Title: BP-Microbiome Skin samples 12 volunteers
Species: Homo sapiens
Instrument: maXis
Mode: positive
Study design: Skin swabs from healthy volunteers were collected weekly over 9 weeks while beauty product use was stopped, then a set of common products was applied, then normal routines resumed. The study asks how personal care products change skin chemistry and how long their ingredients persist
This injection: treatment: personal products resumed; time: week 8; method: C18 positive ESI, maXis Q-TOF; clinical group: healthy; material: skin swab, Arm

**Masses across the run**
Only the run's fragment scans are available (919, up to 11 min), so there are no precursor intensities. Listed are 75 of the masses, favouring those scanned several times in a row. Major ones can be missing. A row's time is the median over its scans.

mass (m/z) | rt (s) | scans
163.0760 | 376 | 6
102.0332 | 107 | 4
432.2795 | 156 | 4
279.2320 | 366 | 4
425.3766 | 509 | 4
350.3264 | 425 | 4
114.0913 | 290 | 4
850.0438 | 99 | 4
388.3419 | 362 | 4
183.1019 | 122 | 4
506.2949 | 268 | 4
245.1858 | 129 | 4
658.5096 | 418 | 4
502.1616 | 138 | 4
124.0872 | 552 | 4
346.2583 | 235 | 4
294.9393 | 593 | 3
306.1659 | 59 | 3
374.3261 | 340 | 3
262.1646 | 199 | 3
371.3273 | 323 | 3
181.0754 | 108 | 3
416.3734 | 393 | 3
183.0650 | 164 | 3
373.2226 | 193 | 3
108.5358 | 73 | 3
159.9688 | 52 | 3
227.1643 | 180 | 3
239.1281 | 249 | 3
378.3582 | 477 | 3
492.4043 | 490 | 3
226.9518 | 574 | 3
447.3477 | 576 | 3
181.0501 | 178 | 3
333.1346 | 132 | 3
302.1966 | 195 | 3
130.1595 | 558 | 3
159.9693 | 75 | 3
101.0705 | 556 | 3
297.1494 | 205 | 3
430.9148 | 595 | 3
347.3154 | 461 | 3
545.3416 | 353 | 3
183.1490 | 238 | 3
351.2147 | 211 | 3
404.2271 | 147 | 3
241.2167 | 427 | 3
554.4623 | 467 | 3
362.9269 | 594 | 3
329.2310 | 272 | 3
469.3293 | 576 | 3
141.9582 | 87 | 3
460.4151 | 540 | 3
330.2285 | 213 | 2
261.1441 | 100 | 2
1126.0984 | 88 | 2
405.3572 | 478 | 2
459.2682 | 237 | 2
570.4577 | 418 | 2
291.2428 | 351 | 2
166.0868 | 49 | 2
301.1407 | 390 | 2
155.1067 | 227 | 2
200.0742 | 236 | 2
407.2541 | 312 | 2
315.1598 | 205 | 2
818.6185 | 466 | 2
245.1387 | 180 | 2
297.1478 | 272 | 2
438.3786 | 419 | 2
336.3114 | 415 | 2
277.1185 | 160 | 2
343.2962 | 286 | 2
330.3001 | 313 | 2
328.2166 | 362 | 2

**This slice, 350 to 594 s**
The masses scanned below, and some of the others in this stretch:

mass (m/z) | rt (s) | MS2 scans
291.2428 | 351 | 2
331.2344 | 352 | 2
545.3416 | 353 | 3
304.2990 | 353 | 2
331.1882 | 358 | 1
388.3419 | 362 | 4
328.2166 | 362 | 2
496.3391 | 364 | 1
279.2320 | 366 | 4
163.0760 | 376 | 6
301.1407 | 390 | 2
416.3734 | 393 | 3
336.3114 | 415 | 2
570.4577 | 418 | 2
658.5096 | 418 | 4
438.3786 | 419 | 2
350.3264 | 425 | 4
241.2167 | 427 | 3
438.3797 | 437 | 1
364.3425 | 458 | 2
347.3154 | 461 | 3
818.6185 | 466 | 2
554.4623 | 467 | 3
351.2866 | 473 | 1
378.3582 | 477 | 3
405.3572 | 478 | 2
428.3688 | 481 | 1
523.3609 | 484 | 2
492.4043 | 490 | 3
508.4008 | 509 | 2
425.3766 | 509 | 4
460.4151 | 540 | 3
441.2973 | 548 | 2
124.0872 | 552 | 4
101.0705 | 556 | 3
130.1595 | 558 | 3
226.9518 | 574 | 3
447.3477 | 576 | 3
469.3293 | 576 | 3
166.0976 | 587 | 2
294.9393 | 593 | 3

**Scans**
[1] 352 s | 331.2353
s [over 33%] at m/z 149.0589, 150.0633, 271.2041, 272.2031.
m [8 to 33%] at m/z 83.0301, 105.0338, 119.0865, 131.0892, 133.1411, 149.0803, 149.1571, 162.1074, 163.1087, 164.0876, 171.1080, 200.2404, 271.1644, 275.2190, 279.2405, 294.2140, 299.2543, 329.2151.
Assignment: Low-mass fragments fit 119.0865 C9H11+. No confident formula. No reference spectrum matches.

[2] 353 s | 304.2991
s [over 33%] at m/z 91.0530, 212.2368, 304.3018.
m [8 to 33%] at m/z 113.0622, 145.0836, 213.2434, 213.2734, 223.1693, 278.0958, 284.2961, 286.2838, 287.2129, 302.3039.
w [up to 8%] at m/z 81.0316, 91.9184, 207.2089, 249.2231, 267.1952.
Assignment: The ion is C21H38N+. Confidence 0.99.
Assigned peaks:
304.3018: precursor
212.2368: C14H30N+ (C7H8 lost)
207.2089: C15H27+ (C6H11N lost)
91.0530: C7H7+

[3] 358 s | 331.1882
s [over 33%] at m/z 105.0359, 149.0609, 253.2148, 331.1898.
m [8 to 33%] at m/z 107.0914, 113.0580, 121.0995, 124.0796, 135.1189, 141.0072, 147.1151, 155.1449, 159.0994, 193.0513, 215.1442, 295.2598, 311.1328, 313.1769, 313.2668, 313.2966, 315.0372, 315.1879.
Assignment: The ion is C18H28NaO4+. This ion alone may not settle the call.

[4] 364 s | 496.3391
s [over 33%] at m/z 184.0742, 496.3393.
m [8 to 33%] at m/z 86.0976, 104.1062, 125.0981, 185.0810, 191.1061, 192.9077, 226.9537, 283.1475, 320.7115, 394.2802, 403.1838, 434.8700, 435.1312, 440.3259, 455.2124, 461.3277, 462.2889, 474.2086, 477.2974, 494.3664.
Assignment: [M+H]+ of LPC 16:0, C24H50NO7P (rule-based lipid annotation).
Assigned peaks:
496.3393: precursor
191.1061: C12H15O2+
185.0810: C9H13O4+
104.1062: C5H14NO+
86.0976: C5H12N+

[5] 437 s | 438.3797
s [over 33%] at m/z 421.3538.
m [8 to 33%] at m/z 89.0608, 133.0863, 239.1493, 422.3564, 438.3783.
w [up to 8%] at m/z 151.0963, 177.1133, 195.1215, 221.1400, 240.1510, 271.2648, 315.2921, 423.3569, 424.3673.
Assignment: C23H52NO6+; most likely C23H48O6 as [M+NH4]+. No structure assigned. Confidence 0.96.
Assigned peaks:
438.3783: precursor
421.3538: C23H49O6+ (NH3 lost)
239.1493: C10H23O6+
Ranked candidates for C23H48O6 [M+NH4]+:
2-[2-[2-[2-(2-tridecoxyethoxy)ethoxy]ethoxy]ethoxy]ethanol, CCCCCCCCCCCCCOCCOCCOCCOCCOCCO, p=37%
CCCCCCCCCCC(C)COCCOCCOCCOCCOCCO (in silico), p=3%
none of these, p=60%

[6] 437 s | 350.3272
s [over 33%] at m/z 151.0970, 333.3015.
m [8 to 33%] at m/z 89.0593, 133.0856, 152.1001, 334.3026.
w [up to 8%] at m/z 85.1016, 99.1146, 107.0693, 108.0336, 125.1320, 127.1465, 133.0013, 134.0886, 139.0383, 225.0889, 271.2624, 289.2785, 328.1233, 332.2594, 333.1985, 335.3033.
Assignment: C19H44NO4+; most likely C19H40O4 as [M+NH4]+. No structure assigned. Confidence 0.94.
Assigned peaks:
333.3015: C19H41O4+ (NH3 lost)
151.0970: C6H15O4+
107.0693: C4H11O3+
Ranked candidates for C19H40O4 [M+NH4]+:
2-[2-(2-tridecoxyethoxy)ethoxy]ethanol, CCCCCCCCCCCCCOCCOCCOCCO, p=50%
none of these, p=50%

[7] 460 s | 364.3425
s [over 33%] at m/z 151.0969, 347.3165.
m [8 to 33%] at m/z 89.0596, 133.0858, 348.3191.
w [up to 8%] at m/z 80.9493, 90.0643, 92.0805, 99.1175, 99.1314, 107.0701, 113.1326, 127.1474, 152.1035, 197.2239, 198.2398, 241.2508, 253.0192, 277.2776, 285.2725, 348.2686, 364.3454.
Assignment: C20H46NO4+; most likely C20H42O4 as [M+NH4]+. No structure assigned. Confidence 0.95. Class: Organooxygen compounds.
Assigned peaks:
364.3454: precursor
347.3165: C20H43O4+ (NH3 lost)
151.0969: C6H15O4+
113.1326: C8H17+
107.0701: C4H11O3+
Ranked candidates for C20H42O4 [M+NH4]+:
2-[2-(2-tetradecoxyethoxy)ethoxy]ethanol, CCCCCCCCCCCCCCOCCOCCOCCO, p=47%
none of these, p=53%

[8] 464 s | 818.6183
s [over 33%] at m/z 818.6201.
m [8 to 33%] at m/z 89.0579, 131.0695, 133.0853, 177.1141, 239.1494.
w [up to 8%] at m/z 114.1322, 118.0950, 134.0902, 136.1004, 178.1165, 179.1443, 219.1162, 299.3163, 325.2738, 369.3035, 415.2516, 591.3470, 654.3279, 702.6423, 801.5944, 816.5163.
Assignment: Losses from the precursor: NH3 to 801.5944. No confident formula. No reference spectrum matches.

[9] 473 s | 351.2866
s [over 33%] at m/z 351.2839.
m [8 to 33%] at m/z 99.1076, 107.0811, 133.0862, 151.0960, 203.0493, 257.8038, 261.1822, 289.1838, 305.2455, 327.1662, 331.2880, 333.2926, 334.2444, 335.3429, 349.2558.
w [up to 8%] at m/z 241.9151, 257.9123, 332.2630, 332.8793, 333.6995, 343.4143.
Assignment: The ion is C20H40NaO3+. This ion alone may not settle the call.

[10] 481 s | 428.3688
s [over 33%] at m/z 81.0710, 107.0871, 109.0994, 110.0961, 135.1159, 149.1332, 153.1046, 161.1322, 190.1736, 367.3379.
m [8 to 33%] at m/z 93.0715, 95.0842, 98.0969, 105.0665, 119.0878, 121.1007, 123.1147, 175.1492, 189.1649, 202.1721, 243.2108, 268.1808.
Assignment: Low-mass fragments fit 161.1322 C12H17+, 149.1332 C11H17+, 98.0969 C6H12N+, 81.0710 C6H9+. No confident formula. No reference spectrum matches.

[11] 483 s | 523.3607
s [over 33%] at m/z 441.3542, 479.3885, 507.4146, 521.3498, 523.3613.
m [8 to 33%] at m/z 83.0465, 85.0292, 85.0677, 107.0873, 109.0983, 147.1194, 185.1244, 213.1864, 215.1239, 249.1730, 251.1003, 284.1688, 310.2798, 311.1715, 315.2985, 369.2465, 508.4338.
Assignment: The ion is C28H52NaO7+. This ion alone may not settle the call. Much of the strong signal is not assigned to this ion.

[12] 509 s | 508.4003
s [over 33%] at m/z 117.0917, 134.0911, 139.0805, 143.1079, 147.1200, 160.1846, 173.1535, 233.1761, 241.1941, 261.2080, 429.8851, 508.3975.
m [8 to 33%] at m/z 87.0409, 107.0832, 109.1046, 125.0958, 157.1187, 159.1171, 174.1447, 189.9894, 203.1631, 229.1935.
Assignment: Tentative composition C30H54NO5+. Much of the strong signal is not assigned to this ion.

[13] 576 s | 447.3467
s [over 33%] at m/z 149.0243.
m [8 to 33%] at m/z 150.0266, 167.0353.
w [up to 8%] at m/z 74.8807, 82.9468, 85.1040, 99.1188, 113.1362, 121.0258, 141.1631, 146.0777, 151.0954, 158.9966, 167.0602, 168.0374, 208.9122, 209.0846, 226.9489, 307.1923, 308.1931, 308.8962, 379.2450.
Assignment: C28H47O4+; most likely C28H46O4 as [M+H]+. No structure assigned. A better scan would help confirm this. Confidence 0.72.
Assigned peaks:
167.0353: C8H7O4+
149.0243: C8H5O3+
141.1631: C10H21+

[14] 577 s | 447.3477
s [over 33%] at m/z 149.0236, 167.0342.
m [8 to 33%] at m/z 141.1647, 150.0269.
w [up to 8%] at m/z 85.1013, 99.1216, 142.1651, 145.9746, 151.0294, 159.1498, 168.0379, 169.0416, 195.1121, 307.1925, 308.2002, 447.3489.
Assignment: The ion is C28H47O4+. Confidence 0.92.
Assigned peaks:
447.3489: precursor
307.1925: C18H27O4+
167.0342: C8H7O4+
149.0236: C8H5O3+
141.1647: C10H21+

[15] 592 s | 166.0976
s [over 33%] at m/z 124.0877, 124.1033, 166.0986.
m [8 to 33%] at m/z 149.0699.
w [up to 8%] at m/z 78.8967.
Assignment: C8H12N3O+; most likely C8H11N3O as [M+H]+. No structure assigned. Confidence 0.91.
Assigned peaks:
166.0986: precursor
149.0699: C8H9N2O+ (NH3 lost)
124.0877: C6H10N3+ (C2H2O lost)
Ranked candidates for C8H11N3O [M+H]+:
CC(=O)Nc1nc(N)ccc1C (in silico), p=7%
CC(=O)Nc1ccc(C)c(N)n1 (in silico), p=5%
CC(=O)Nc1cc(C)cc(N)n1 (in silico), p=4%
none of these, p=84%

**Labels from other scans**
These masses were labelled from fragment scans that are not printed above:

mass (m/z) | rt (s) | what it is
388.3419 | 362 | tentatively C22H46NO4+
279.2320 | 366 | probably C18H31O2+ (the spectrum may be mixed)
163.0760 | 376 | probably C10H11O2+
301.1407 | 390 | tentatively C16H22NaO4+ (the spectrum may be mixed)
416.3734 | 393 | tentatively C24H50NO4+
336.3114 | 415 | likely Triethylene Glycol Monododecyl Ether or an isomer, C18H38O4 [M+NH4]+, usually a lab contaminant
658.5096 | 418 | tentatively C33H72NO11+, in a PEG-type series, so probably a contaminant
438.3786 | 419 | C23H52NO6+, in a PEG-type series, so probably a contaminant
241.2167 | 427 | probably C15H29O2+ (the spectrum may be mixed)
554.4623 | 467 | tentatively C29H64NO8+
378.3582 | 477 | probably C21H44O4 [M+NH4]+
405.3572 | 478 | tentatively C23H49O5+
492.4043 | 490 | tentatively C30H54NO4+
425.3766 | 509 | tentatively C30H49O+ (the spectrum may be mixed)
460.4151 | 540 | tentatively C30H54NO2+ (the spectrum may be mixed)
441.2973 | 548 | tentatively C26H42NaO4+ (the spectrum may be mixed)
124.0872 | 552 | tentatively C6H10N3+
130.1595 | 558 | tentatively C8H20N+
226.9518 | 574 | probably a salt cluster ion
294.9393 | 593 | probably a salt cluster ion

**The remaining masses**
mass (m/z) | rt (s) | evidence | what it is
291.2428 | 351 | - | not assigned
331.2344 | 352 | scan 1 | not assigned
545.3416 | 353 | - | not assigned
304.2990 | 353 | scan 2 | C21H38N+
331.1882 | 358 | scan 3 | probably C18H28NaO4+
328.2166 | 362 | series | probably an ethoxylated polymer, in a series with steps of C2H4O
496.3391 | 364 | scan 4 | LPC 16:0, C24H50NO7P [M+H]+
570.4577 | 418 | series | probably an ethoxylated polymer, in a series with steps of C2H4O
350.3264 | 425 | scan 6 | probably C19H40O4 [M+NH4]+, in a PEG-type series, so probably a contaminant
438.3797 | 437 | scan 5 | probably C23H48O6 [M+NH4]+, in a PEG-type series, so probably a contaminant
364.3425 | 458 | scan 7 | probably C20H42O4 [M+NH4]+, in a PEG-type series, so probably a contaminant
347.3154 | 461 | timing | probably [M+H]+ of the molecule that gives 364.3425 (C20H42O4), in a PEG-type series, so probably a contaminant
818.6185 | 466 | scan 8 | not assigned
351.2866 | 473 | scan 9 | probably C20H40NaO3+
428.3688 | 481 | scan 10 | not assigned
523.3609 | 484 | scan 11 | probably C28H52NaO7+ (the spectrum may be mixed)
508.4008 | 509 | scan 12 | tentatively C30H54NO5+ (the spectrum may be mixed)
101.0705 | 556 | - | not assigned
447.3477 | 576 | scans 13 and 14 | probably C28H46O4 [M+H]+
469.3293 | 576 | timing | probably [M+Na]+ of the molecule that gives 447.3477 (C28H46O4)
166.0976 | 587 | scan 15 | probably C8H11N3O [M+H]+

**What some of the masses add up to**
- At 458 s, 2 masses probably come from one molecule, C20H42O4, in a PEG-type series, so probably a contaminant: 364.3425 [M+NH4]+ and 347.3154 [M+H]+.
- At 576 s, 2 masses probably come from one molecule, C28H46O4: 447.3477 [M+H]+ and 469.3293 [M+Na]+.